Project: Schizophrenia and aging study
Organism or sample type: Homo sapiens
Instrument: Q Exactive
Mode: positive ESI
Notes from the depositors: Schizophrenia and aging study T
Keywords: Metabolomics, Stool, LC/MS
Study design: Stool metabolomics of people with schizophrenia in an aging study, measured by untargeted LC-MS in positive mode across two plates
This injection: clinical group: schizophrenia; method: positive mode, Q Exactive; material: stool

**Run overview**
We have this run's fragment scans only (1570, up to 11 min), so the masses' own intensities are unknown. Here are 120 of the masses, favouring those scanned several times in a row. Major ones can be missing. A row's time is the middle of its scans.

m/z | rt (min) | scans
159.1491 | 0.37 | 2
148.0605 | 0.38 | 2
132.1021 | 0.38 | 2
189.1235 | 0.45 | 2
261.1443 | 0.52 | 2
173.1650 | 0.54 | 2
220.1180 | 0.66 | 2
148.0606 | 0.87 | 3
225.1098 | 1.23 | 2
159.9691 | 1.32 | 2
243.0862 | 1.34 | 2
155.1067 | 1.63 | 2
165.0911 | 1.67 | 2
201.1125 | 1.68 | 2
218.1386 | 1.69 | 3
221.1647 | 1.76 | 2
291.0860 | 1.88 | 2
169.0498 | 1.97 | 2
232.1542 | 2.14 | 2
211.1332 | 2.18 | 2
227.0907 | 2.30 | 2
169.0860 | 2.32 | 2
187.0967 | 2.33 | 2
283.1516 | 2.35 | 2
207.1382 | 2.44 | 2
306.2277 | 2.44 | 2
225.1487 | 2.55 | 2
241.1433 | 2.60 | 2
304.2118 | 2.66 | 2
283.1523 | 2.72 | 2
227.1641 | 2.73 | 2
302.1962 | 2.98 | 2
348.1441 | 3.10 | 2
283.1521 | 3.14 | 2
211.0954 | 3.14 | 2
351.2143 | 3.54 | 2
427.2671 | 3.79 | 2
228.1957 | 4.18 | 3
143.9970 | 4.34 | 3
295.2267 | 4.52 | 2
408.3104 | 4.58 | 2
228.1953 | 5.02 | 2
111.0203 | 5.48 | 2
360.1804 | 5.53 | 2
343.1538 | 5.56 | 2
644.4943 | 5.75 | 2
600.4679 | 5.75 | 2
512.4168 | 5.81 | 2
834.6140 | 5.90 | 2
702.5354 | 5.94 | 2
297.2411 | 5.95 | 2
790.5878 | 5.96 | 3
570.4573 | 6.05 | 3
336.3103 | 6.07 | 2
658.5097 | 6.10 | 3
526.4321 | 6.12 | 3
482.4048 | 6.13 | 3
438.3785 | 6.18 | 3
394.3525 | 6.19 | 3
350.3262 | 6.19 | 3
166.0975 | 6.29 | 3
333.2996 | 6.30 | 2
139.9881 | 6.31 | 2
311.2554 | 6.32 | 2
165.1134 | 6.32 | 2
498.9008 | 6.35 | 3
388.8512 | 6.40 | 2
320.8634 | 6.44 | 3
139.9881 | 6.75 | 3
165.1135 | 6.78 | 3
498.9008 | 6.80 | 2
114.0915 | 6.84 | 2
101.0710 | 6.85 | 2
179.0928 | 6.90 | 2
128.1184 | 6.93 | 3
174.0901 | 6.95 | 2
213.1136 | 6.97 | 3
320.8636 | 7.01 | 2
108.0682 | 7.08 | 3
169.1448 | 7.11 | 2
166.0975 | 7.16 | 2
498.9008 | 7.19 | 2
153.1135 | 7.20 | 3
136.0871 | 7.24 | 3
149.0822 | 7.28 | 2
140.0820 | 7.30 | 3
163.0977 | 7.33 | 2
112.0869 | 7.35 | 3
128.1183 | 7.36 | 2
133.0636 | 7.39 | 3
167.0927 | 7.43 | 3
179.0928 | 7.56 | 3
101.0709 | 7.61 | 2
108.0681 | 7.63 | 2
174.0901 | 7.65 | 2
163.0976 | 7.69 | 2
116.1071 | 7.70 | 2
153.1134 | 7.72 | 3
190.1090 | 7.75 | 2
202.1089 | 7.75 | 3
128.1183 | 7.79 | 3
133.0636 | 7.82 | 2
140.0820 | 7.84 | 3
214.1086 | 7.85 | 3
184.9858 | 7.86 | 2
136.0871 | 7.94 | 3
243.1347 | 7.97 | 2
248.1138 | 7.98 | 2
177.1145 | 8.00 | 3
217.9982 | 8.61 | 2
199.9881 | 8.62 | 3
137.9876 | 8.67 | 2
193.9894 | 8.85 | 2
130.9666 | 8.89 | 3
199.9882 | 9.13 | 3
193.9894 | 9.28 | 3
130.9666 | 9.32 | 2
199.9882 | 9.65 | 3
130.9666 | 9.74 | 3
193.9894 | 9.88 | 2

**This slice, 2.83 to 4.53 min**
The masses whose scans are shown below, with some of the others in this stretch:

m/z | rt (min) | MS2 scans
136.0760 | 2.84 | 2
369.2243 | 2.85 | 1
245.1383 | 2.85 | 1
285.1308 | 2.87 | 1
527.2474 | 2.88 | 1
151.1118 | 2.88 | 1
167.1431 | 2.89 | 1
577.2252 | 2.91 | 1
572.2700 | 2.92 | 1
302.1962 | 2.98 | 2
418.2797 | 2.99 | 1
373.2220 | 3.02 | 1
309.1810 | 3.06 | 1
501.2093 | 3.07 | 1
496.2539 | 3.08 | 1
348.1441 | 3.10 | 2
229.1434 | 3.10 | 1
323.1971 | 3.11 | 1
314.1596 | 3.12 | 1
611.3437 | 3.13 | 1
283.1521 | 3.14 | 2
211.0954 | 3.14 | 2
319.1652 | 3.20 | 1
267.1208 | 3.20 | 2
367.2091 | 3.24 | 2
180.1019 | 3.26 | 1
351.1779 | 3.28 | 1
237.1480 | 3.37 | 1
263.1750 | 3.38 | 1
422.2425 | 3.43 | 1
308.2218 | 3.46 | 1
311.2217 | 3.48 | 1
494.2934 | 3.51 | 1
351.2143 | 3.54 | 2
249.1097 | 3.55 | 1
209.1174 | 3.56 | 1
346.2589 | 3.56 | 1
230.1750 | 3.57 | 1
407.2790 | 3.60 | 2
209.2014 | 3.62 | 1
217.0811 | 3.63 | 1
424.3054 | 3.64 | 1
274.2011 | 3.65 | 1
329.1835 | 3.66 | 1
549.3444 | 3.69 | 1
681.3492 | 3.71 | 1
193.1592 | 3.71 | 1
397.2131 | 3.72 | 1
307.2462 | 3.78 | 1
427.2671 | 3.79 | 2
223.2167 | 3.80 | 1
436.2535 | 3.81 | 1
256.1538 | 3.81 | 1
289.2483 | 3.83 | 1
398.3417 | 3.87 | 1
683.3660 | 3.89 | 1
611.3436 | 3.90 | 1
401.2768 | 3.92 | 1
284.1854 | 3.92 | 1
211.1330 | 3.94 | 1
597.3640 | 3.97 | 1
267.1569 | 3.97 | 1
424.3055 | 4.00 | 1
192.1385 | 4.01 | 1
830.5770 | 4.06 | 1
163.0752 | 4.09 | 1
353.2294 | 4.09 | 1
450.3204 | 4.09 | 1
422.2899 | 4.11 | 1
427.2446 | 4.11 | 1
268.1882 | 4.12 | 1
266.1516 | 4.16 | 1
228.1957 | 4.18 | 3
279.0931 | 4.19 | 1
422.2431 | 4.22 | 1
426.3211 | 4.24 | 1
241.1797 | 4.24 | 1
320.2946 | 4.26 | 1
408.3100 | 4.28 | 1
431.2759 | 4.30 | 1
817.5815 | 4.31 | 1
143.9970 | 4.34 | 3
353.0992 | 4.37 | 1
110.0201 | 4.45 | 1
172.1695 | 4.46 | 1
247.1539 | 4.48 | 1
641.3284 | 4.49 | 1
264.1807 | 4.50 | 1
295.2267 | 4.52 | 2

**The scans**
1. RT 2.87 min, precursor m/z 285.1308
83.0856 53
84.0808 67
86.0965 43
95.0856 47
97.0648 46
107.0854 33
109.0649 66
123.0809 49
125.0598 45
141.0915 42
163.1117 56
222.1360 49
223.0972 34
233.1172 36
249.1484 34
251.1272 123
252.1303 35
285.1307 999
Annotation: By mass alone: 141.0915 C8H13O2+, 123.0809 C8H11O+, 109.0649 C7H9O+, 107.0854 C8H11+, 97.0648 C6H9O+, 95.0856 C7H11+, 86.0965 C5H12N+, 84.0808 C5H10N+, 83.0856 C6H11+. Possible markers: 86.0965 (leucine or isoleucine immonium), 84.0808 (lysine or pipecolate immonium). No formula scored well. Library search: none.

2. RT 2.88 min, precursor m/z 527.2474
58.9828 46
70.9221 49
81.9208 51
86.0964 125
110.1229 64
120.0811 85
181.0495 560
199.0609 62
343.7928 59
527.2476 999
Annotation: By mass alone: 120.0811 C8H10N+, 86.0964 C5H12N+. Possible markers: 120.0811 (phenylalanine immonium), 86.0964 (leucine or isoleucine immonium). No formula scored well. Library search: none.

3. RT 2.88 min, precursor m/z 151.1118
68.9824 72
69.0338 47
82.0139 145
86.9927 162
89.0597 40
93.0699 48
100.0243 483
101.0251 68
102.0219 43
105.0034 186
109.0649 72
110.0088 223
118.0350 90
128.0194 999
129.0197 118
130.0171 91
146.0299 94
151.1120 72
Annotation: The ion is C10H15O+. Some main peaks are unassigned, so the spectrum may be mixed.

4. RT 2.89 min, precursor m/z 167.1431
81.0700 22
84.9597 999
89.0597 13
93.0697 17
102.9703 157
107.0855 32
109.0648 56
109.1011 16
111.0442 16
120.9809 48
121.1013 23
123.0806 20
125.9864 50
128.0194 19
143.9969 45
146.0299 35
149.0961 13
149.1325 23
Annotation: Best ion formula, uncertain: C11H19O+. This ion alone may not settle the call. Some main peaks are unassigned, so the spectrum may be mixed.

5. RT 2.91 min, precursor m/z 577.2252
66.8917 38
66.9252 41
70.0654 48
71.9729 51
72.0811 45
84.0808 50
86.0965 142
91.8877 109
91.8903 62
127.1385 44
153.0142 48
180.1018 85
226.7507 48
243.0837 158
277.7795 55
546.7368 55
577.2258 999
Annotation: By mass alone: 86.0965 C5H12N+, 84.0808 C5H10N+, 72.0811 C4H10N+, 70.0654 C4H8N+. Possible markers: 86.0965 (leucine or isoleucine immonium), 84.0808 (lysine or pipecolate immonium), 70.0654 (proline immonium). No formula scored well. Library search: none.

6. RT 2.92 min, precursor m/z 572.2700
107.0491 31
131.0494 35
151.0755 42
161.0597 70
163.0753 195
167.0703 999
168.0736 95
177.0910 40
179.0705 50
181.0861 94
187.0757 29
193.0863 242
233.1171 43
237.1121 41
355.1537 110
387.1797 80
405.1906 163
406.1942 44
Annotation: Tentatively Ssioriside, COc1cc(CC(CO)C(COC2OCC(O)C(O)C2O)Cc2cc(OC)c(O)c(OC)c2)cc(OC)c1O or a related isomer (C27H38O12, [M+NH4]+). Likely class: Lignan glycosides.
Peak formulas, by exact mass:
151.0755 C9H11O2+
161.0597 C10H9O2+
163.0753 C10H11O2+
167.0703 C9H11O3+
177.0910 C11H13O2+
179.0705 C10H11O3+
181.0861 C10H13O3+
193.0863 C11H13O3+
233.1171 C14H17O3+
237.1121 C13H17O4+
405.1906 C22H29O7+ loss of C5H13NO5

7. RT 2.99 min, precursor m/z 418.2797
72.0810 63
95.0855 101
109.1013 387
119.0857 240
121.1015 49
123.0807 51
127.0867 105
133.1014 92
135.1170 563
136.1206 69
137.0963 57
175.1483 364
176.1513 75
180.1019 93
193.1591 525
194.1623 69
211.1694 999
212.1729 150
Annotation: Likely formula C21H36O7 ([M+NH4]+, ion C21H40NO7+).
Peak formulas, by exact mass:
95.0855 C7H11+
109.1013 C8H13+
119.0857 C9H11+
121.1015 C9H13+
123.0807 C8H11O+
133.1014 C10H13+
135.1170 C10H15+
137.0963 C9H13O+
175.1483 C13H19+
180.1019 C10H14NO2+
193.1591 C13H21O+
211.1694 C13H23O2+

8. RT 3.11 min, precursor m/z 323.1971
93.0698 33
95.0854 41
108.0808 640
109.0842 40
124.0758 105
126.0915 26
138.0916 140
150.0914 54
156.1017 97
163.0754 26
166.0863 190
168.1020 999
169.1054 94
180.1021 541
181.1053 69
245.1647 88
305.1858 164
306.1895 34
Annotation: Best ion formula, uncertain: C17H27N2O4+.
Peak formulas, by exact mass:
95.0854 C7H11+
108.0808 C7H10N+
124.0758 C7H10NO+ loss of C10H17NO3
138.0916 C8H12NO+ loss of C9H15NO3
150.0914 C9H12NO+ loss of C8H15NO3
156.1017 C8H14NO2+ loss of C9H13NO2
166.0863 C9H12NO2+ loss of C8H15NO2
168.1020 C9H14NO2+ loss of C8H13NO2
180.1021 C10H14NO2+ loss of C7H13NO2
245.1647 C15H21N2O+ loss of C2H6O3
305.1858 C17H25N2O3+ loss of H2O

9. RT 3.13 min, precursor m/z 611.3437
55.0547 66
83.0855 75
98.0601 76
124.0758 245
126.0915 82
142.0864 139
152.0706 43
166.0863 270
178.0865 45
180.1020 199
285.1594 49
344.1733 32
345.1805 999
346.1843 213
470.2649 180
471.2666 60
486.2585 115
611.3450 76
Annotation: Likely formula C33H46N4O7 ([M+H]+, ion C33H47N4O7+). Likely class: Tetrapyrroles and derivatives.
Possible structures for C33H46N4O7 [M+H]+ (probability):
9% CCC1C(C=C2NC(Cc3[nH]c(CC4NC(=O)C(C(C)O)=C4C)c(C)c3CCC(=O)O)=C(CCC(=O)O)C2C)NC(=O)C1C
7% CCC1C(CC2=NC(Cc3[nH]c(CC4NC(=O)C(CCO)=C4C)c(C)c3CCC(=O)O)C(CCC(=O)O)=C2C)NC(=O)C1C (in silico)
4% CCC1=C(C)C(Cc2[nH]c(Cc3[nH]c(CC4NC(=O)C(C)C4CCO)c(C)c3CCC(=O)O)c(CCC(=O)O)c2C)NC1=O (in silico)
80% not listed
Peak formulas, by exact mass:
55.0547 C4H7+
83.0855 C6H11+
98.0601 C5H8NO+
124.0758 C7H10NO+
126.0915 C7H12NO+
142.0864 C7H12NO2+
152.0706 C8H10NO2+
166.0863 C9H12NO2+
178.0865 C10H12NO2+
180.1020 C10H14NO2+
285.1594 C17H21N2O2+
345.1805 C19H25N2O4+
470.2649 C26H36N3O5+ loss of C7H11NO2
486.2585 C26H36N3O6+ loss of C7H11NO
611.3450 C33H47N4O7+ (precursor)

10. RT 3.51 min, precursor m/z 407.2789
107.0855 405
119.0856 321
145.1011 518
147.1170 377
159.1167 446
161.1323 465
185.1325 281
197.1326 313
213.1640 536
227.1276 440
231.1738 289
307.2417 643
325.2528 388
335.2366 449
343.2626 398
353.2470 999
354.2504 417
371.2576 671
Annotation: Likely 3-alpha-7-beta-12-keto, CC(CCC(=O)O)C1CCC2C3C(O)CC4CC(O)CCC4(C)C3CC(=O)C12C or a close isomer (C24H38O5, [M+H]+). Likely class: Steroids and steroid derivatives.
Possible structures for C24H38O5 [M+H]+ (probability):
46% 3-alpha-7-beta-12-keto, CC(CCC(=O)O)C1CCC2C3C(O)CC4CC(O)CCC4(C)C3CC(=O)C12C
6% 3alpha,12beta-Dihydroxy-11-oxo-5beta-cholan-24-oic Acid, CC(CCC(=O)O)C1CCC2C3CCC4CC(O)CCC4(C)C3C(=O)C(O)C12C
5% CC(CCC(=O)O)C1CC(=O)C2C3CCC4CC(O)CCC4(C)C3CC(O)C12C
43% not listed
Peak formulas, by exact mass:
107.0855 C8H11+
119.0856 C9H11+
145.1011 C11H13+
147.1170 C11H15+
159.1167 C12H15+
161.1323 C12H17+
185.1325 C14H17+
197.1326 C15H17+
213.1640 C16H21+ loss of C8H18O5
227.1276 C12H19O4+ loss of C12H20O
231.1738 C16H23O+ loss of C8H16O4
307.2417 C23H31+
325.2528 C23H33O+
335.2366 C24H31O+
343.2626 C23H35O2+ loss of CH2O2 + H2O
353.2470 C24H33O2+ loss of 3 H2O
371.2576 C24H35O3+ loss of 2 H2O

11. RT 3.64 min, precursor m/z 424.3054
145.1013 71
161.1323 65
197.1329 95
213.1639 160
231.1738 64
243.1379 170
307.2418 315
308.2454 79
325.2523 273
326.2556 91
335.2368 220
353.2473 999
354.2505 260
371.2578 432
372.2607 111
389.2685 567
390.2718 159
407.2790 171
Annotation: Elutes with scan 10, and the two masses fit one molecule, C24H38O5, as [M+H]+ there and [M+NH4]+ here. Likely 3-alpha-7-beta-12-keto, CC(CCC(=O)O)C1CCC2C3C(O)CC4CC(O)CCC4(C)C3CC(=O)C12C (C24H38O5, [M+NH4]+). Likely class: Steroids and steroid derivatives.
Possible structures for C24H38O5 [M+NH4]+ (probability):
80% 3-alpha-7-beta-12-keto, CC(CCC(=O)O)C1CCC2C3C(O)CC4CC(O)CCC4(C)C3CC(=O)C12C
20% not listed
Peak formulas, by exact mass:
145.1013 C11H13+
161.1323 C12H17+
197.1329 C15H17+
213.1639 C16H21+
231.1738 C16H23O+ loss of C8H19NO4
307.2418 C23H31+
325.2523 C23H33O+
335.2368 C24H31O+
353.2473 C24H33O2+
371.2578 C24H35O3+ loss of 2 H2O + NH3
389.2685 C24H37O4+ loss of H2O + NH3
407.2790 C24H39O5+ loss of NH3

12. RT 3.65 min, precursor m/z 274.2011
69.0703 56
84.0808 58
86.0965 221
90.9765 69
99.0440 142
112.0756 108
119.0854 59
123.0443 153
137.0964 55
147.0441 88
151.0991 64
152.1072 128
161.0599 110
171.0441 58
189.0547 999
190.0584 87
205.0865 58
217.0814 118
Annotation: Best ion formula, uncertain: C14H28NO4+. This scan alone may not settle the call.

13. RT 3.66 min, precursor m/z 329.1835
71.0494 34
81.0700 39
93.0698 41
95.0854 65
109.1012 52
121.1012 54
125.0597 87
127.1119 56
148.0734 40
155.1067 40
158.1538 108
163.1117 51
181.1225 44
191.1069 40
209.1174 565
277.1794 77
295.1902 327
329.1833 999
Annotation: Best ion formula, uncertain: C17H26N2NaO3+. This scan alone may not settle the call.
Peak formulas, by exact mass:
71.0494 C4H7O+
81.0700 C6H9+
93.0698 C7H9+
95.0854 C7H11+
109.1012 C8H13+
121.1012 C9H13+
125.0597 C7H9O2+
127.1119 C8H15O+
148.0734 C7H11NNaO+ loss of C10H15NO2
155.1067 C9H15O2+ loss of C8H11N2NaO
158.1538 C9H20NO+ loss of C8H6NNaO2
163.1117 C11H15O+ loss of C6H11N2NaO2
181.1225 C11H17O2+ loss of C6H9N2NaO
191.1069 C12H15O2+ loss of C5H11N2NaO
209.1174 C12H17O3+ loss of C5H9N2Na
277.1794 C17H25O3+ loss of HN2Na
329.1833 C17H26N2NaO3+ (precursor)

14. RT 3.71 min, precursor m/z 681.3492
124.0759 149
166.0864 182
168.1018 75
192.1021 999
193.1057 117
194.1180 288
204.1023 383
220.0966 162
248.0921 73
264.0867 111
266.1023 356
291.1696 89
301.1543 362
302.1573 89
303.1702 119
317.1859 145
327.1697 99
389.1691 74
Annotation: By mass alone: 124.0759 C7H10NO+. No formula scored well. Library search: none.

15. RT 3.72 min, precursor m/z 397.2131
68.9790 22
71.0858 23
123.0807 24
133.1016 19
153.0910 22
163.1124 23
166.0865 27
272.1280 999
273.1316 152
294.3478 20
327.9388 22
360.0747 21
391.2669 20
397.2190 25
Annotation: Likely formula C23H28N2O4 ([M+H]+, ion C23H29N2O4+).
Peak formulas, by exact mass:
272.1280 C16H18NO3+ loss of C7H11NO

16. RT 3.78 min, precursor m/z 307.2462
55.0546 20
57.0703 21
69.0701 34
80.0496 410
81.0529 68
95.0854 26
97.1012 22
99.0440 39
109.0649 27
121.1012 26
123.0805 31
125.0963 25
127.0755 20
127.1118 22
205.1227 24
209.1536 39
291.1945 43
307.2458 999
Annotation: Best ion formula, uncertain: C19H32NO2+. What was isolated is the M+1 isotope of that ion.

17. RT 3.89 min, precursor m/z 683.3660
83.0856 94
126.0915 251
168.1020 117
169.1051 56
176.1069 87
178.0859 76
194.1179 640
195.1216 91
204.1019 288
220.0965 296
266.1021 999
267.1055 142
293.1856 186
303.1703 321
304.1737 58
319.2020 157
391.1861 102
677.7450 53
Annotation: By mass alone: 126.0915 C7H12NO+, 83.0856 C6H11+. No formula scored well. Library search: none.

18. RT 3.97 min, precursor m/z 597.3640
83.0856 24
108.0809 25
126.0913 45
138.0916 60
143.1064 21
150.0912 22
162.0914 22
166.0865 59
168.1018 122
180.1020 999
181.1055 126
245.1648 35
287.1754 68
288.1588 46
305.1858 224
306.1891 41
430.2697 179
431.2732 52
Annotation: Tentatively Stercobilinogen, CCC1C(=O)NC(Cc2[nH]c(Cc3[nH]c(CC4NC(=O)C(C)C4CC)c(C)c3CCC(=O)O)c(CCC(=O)O)c2C)C1C (C33H48N4O6, [M+H]+). Likely class: Tetrapyrroles and derivatives.
Possible structures for C33H48N4O6 [M+H]+ (probability):
60% Stercobilinogen, CCC1C(=O)NC(Cc2[nH]c(Cc3[nH]c(CC4NC(=O)C(C)C4CC)c(C)c3CCC(=O)O)c(CCC(=O)O)c2C)C1C
40% not listed
Peak formulas, by exact mass:
126.0913 C7H12NO+
138.0916 C8H12NO+
166.0865 C9H12NO2+
168.1018 C9H14NO2+
180.1020 C10H14NO2+
287.1754 C17H23N2O2+
288.1588 C17H22NO3+
305.1858 C17H25N2O3+
430.2697 C24H36N3O4+ loss of C9H13NO2

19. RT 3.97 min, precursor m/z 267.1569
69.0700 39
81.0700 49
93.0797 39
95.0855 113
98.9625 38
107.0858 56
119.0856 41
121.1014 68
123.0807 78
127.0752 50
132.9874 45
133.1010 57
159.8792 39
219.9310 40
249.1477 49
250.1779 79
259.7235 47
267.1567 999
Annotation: Best ion formula, uncertain: C13H24NaO4+. This ion alone may not settle the call.

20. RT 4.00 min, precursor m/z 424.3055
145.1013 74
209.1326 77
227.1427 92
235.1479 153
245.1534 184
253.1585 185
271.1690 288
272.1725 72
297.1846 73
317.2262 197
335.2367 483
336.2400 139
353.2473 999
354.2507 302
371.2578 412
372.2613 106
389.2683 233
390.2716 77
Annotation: Tentatively 7-Ketodeoxycholic acid, CC(CCC(=O)O)C1CCC2C3C(=O)CC4CC(O)CCC4(C)C3CC(O)C12C (C24H38O5, [M+NH4]+). Likely class: Steroids and steroid derivatives.
Possible structures for C24H38O5 [M+NH4]+ (probability):
67% 7-Ketodeoxycholic acid, CC(CCC(=O)O)C1CCC2C3C(=O)CC4CC(O)CCC4(C)C3CC(O)C12C
33% not listed
Peak formulas, by exact mass:
145.1013 C11H13+
209.1326 C16H17+
227.1427 C16H19O+
335.2367 C24H31O+
353.2473 C24H33O2+
371.2578 C24H35O3+ loss of 2 H2O + NH3
389.2683 C24H37O4+ loss of H2O + NH3

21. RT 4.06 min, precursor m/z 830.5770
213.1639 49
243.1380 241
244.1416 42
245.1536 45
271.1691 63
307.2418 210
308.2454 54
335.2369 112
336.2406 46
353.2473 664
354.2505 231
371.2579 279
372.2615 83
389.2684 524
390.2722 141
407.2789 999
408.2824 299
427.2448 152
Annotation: Elutes with scan 20, and together they fit one molecule, C24H38O5, as [M+NH4]+ there and [2M+NH4]+ here. From this scan alone: Tentatively 3-alpha-7-beta-12-keto, CC(CCC(=O)O)C1CCC2C3C(O)CC4CC(O)CCC4(C)C3CC(=O)C12C (C24H38O5, [2M+NH4]+). This ion alone may not settle the call.
Peak formulas, by exact mass:
213.1639 C16H21+
243.1380 C16H19O2+
245.1536 C16H21O2+
271.1691 C18H23O2+
307.2418 C23H31+
335.2369 C24H31O+
353.2473 C24H33O2+
371.2579 C24H35O3+
389.2684 C24H37O4+
407.2789 C24H39O5+

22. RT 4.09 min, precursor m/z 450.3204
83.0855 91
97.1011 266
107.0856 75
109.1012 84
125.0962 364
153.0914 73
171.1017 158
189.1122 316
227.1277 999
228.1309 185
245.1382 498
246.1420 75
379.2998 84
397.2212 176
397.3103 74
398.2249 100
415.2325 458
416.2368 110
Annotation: Best ion formula, uncertain: C26H44NO5+. This ion alone may not settle the call.
Peak formulas, by exact mass:
83.0855 C6H11+
97.1011 C7H13+
107.0856 C8H11+
109.1012 C8H13+
125.0962 C8H13O+
153.0914 C9H13O2+
171.1017 C9H15O3+
189.1122 C9H17O4+
227.1277 C12H19O4+
245.1382 C12H21O5+

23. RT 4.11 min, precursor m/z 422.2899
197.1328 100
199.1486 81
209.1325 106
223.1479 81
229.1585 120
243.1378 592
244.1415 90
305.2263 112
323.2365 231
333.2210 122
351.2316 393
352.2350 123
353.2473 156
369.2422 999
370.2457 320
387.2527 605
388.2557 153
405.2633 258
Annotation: Tentatively 3a-7,12-diketo-cholanic-acid, CC(CCC(=O)O)C1CCC2C3C(=O)CC4CC(O)CCC4(C)C3CC(=O)C12C or a related isomer (C24H36O5, [M+NH4]+). Likely class: Steroids and steroid derivatives.
Possible structures for C24H36O5 [M+NH4]+ (probability):
45% 3a-7,12-diketo-cholanic-acid, CC(CCC(=O)O)C1CCC2C3C(=O)CC4CC(O)CCC4(C)C3CC(=O)C12C
55% not listed
Peak formulas, by exact mass:
197.1328 C15H17+
199.1486 C15H19+
209.1325 C16H17+
223.1479 C17H19+
229.1585 C16H21O+ loss of C8H19NO4
305.2263 C23H29+
323.2365 C23H31O+
333.2210 C24H29O+
351.2316 C24H31O2+
369.2422 C24H33O3+ loss of 2 H2O + NH3
387.2527 C24H35O4+ loss of H2O + NH3
405.2633 C24H37O5+ loss of NH3

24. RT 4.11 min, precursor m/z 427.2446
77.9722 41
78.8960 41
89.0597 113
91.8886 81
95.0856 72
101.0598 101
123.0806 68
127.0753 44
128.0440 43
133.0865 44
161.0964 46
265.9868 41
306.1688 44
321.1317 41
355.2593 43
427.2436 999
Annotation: Elutes with scan 23, and the two masses fit one molecule, C24H36O5, as [M+NH4]+ there and [M+Na]+ here. Tentatively 3a-7,12-diketo-cholanic-acid, CC(CCC(=O)O)C1CCC2C3C(=O)CC4CC(O)CCC4(C)C3CC(=O)C12C or a related isomer (C24H36O5, [M+Na]+). Likely class: Steroids and steroid derivatives. This ion alone may not settle the call.
Peak formulas, by exact mass:
95.0856 C7H11+
101.0598 C5H9O2+
123.0806 C8H11O+
127.0753 C7H11O2+
161.0964 C11H13O+
427.2436 C24H36NaO5+ (precursor)

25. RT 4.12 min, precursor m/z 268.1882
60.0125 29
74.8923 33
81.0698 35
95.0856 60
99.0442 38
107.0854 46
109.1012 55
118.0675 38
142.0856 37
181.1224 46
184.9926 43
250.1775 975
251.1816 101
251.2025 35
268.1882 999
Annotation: Precursor loses H2O to 250.1775. Candidate ion formulas, none certain: C13H27NNaO3+, score 0.19. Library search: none.

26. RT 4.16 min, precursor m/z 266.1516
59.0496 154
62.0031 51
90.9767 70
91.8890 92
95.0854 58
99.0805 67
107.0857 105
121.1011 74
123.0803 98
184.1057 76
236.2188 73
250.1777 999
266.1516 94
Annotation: The ion is C13H25KNO2+. This ion alone may not settle the call. Some main peaks are unassigned, so the spectrum may be mixed.

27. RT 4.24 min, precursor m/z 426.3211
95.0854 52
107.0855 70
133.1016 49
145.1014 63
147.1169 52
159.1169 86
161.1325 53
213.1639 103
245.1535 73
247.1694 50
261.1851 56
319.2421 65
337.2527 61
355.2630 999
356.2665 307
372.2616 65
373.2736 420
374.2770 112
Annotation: [M+NH4]+, C24H40O5, CC(CCC(=O)O)C1CCC2C3C(O)CC4CC(O)CCC4(C)C3CC(O)C12C, cholic acid [level 2] Stereochemistry is not determined. Belongs to Steroids and steroid derivatives.
Peak formulas, by exact mass:
95.0854 C7H11+
107.0855 C8H11+
133.1016 C10H13+
145.1014 C11H13+
147.1169 C11H15+
159.1169 C12H15+
161.1325 C12H17+
213.1639 C16H21+
337.2527 C24H33O+
355.2630 C24H35O2+
373.2736 C24H37O3+ loss of 2 H2O + NH3

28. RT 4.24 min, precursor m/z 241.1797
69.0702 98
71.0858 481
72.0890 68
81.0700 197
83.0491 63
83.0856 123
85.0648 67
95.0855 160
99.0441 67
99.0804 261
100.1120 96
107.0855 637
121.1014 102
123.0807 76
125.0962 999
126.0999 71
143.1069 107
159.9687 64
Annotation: Likely formula C14H24O3 ([M+H]+, ion C14H25O3+).
Peak formulas, by exact mass:
69.0702 C5H9+ loss of C9H16O3
71.0858 C5H11+ loss of C9H14O3
81.0700 C6H9+ loss of C8H16O3
83.0491 C5H7O+ loss of C9H18O2
83.0856 C6H11+ loss of C8H14O3
85.0648 C5H9O+ loss of C9H16O2
95.0855 C7H11+ loss of C7H14O3
99.0441 C5H7O2+ loss of C9H18O
99.0804 C6H11O+ loss of C8H14O2
107.0855 C8H11+ loss of C6H14O3
121.1014 C9H13+ loss of C5H12O3
123.0807 C8H11O+ loss of C6H14O2
125.0962 C8H13O+ loss of C6H12O2
143.1069 C8H15O2+ loss of C6H10O

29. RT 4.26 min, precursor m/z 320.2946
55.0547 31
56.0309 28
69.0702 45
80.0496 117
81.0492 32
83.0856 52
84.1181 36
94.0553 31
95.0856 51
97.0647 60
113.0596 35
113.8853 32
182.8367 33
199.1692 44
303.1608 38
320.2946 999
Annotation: Best ion formula, uncertain: C21H38NO+.
Peak formulas, by exact mass:
55.0547 C4H7+
69.0702 C5H9+
80.0496 C5H6N+
83.0856 C6H11+
95.0856 C7H11+
97.0647 C6H9O+
320.2946 C21H38NO+ (precursor)

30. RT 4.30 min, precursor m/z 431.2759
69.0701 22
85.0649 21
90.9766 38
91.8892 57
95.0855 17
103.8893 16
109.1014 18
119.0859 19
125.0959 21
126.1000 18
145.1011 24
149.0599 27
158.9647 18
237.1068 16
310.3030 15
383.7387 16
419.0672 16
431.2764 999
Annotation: Comes out with scan 27, and together they fit one molecule, C24H40O5, as [M+NH4]+ there and [M+Na]+ here. The ion is then C24H40NaO5+.

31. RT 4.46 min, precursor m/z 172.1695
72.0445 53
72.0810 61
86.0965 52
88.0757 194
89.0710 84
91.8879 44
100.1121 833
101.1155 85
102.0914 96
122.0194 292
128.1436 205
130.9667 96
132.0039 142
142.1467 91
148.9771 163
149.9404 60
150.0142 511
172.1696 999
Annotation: Likely formula C10H21NO ([M+H]+, ion C10H22NO+).

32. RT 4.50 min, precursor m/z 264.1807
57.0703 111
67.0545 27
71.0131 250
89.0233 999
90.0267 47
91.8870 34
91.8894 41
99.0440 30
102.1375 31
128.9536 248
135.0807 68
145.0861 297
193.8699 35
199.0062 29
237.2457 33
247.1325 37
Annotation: Likely dibutyl (s)-malate, CCCCOC(=O)CC(O)C(=O)OCCCC (C12H22O5, [M+NH4]+).
Possible structures for C12H22O5 [M+NH4]+ (probability):
72% dibutyl (s)-malate, CCCCOC(=O)CC(O)C(=O)OCCCC
28% not listed
Peak formulas, by exact mass:
57.0703 C4H9+
71.0131 C3H3O2+
89.0233 C3H5O3+ loss of C9H21NO2
135.0807 C9H11O+
145.0861 C7H13O3+ loss of C5H13NO2

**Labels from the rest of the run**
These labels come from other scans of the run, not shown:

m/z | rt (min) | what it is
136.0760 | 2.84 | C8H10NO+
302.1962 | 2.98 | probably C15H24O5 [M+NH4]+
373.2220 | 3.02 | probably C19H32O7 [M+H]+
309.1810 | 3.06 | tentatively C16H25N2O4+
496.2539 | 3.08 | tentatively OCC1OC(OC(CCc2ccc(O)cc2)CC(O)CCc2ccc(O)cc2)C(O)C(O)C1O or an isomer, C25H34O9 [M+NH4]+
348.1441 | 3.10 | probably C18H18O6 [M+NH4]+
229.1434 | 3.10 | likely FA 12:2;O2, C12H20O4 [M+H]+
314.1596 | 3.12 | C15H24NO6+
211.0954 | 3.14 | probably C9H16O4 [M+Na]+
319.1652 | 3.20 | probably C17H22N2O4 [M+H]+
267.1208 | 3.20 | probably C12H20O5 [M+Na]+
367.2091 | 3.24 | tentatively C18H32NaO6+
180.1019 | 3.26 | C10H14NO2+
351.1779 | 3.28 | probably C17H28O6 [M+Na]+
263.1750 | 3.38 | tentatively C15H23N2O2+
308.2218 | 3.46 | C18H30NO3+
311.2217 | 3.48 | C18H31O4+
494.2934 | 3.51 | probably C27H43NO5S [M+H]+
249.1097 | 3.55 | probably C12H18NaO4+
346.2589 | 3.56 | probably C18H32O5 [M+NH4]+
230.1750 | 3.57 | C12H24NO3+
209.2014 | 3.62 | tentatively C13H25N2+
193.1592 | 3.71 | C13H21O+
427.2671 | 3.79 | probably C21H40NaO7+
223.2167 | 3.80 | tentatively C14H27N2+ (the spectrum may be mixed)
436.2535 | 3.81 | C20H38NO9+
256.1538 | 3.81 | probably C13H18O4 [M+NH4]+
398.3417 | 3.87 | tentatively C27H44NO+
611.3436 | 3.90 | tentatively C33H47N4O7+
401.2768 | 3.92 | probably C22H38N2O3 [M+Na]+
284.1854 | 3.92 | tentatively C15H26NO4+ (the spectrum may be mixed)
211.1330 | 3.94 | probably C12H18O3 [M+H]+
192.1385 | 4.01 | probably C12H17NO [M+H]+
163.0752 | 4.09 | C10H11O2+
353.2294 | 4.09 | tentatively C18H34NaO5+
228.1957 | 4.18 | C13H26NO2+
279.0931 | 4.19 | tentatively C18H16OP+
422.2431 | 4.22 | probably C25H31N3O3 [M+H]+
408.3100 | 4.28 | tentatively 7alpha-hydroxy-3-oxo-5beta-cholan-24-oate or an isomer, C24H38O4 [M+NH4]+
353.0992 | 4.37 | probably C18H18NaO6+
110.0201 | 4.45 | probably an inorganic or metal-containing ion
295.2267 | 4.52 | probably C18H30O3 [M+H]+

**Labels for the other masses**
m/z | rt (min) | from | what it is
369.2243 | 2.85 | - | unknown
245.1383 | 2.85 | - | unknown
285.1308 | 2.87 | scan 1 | unknown
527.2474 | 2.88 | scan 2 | unknown
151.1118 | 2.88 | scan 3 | probably C10H15O+ (the spectrum may be mixed)
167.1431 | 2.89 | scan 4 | tentatively C11H19O+ (the spectrum may be mixed)
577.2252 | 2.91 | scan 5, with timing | probably [M+Na]+ of the molecule that gives 572.2700 (tentatively Ssioriside or an isomer)
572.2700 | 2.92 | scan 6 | tentatively Ssioriside or an isomer, C27H38O12 [M+NH4]+
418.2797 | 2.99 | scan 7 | probably C21H36O7 [M+NH4]+
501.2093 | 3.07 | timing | probably [M+Na]+ of the molecule that gives 496.2539 (C25H34O9)
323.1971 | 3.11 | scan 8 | tentatively C17H27N2O4+
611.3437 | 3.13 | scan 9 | probably C33H46N4O7 [M+H]+
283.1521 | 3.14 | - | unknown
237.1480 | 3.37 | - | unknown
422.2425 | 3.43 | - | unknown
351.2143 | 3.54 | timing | probably [M+Na]+ of the molecule that gives 346.2589 (C18H32O5)
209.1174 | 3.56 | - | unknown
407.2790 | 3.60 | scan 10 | likely 3-alpha-7-beta-12-keto or an isomer, C24H38O5 [M+H]+
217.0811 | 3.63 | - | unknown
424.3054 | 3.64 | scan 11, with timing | probably [M+NH4]+ of the molecule that gives 407.2790 (likely 3-alpha-7-beta-12-keto or an isomer)
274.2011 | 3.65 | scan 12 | tentatively C14H28NO4+
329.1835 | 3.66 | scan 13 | tentatively C17H26N2NaO3+
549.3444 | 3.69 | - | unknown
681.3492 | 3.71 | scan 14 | unknown
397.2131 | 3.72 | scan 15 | probably C23H28N2O4 [M+H]+
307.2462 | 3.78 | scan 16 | perhaps an isotope peak of C19H32NO2+
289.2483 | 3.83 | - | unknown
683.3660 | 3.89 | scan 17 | unknown
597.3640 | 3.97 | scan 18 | tentatively Stercobilinogen, C33H48N4O6 [M+H]+
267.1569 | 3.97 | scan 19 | tentatively C13H24NaO4+
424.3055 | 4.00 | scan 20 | tentatively 7-Ketodeoxycholic acid, C24H38O5 [M+NH4]+
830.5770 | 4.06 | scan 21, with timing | tentatively 3-alpha-7-beta-12-keto, C24H38O5 [2M+NH4]+, though it may just be [2M+NH4]+ of the molecule that gives 424.3055 (tentatively 7-Ketodeoxycholic acid)
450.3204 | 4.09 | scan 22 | tentatively C26H44NO5+
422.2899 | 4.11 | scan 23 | tentatively 3a-7,12-diketo-cholanic-acid or an isomer, C24H36O5 [M+NH4]+
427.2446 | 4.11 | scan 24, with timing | probably [M+Na]+ of the molecule that gives 422.2899 (tentatively 3a-7,12-diketo-cholanic-acid or an isomer)
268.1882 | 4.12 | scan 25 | unknown
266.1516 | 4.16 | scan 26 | probably C13H25KNO2+ (the spectrum may be mixed)
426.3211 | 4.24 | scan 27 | putatively cholic acid, C24H40O5 [M+NH4]+
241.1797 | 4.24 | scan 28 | probably C14H24O3 [M+H]+
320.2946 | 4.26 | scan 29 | tentatively C21H38NO+
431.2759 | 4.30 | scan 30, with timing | probably [M+Na]+ of the molecule that gives 426.3211 (putatively cholic acid)
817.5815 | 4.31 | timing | probably [2M+H]+ of the molecule that gives 426.3211 (putatively cholic acid)
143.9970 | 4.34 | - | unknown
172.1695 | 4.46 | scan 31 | probably C10H21NO [M+H]+
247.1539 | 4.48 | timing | probably [M+H]+ of the molecule that gives 264.1807 (likely dibutyl (s)-malate), usually a lab contaminant
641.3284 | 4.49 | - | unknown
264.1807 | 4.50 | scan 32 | likely dibutyl (s)-malate, C12H22O5 [M+NH4]+, usually a lab contaminant

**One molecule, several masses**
- At 2.92 min, 2 masses probably come from one molecule, tentatively Ssioriside or an isomer (C27H38O12): 572.2700 [M+NH4]+ and 577.2252 [M+Na]+.
- At 3.08 min, 2 masses probably come from one molecule, tentatively OCC1OC(OC(CCc2ccc(O)cc2)CC(O)CCc2ccc(O)cc2)C(O)C(O)C1O or an isomer (C25H34O9): 496.2539 [M+NH4]+ and 501.2093 [M+Na]+.
- At 3.56 min, 2 masses probably come from one molecule, C18H32O5: 346.2589 [M+NH4]+ and 351.2143 [M+Na]+.
- At 3.60 min, 2 masses probably come from one molecule, likely 3-alpha-7-beta-12-keto or an isomer (C24H38O5): 407.2790 [M+H]+ and 424.3054 [M+NH4]+.
- At 4.11 min, 2 masses probably come from one molecule, tentatively 3a-7,12-diketo-cholanic-acid or an isomer (C24H36O5): 422.2899 [M+NH4]+ and 427.2446 [M+Na]+.
- At 4.24 min, 3 masses probably come from one molecule, putatively cholic acid (C24H40O5): 426.3211 [M+NH4]+, 431.2759 [M+Na]+ and 817.5815 [2M+H]+.
- At 4.50 min, 2 masses probably come from one molecule, likely dibutyl (s)-malate (C12H22O5), usually a lab contaminant: 264.1807 [M+NH4]+ and 247.1539 [M+H]+.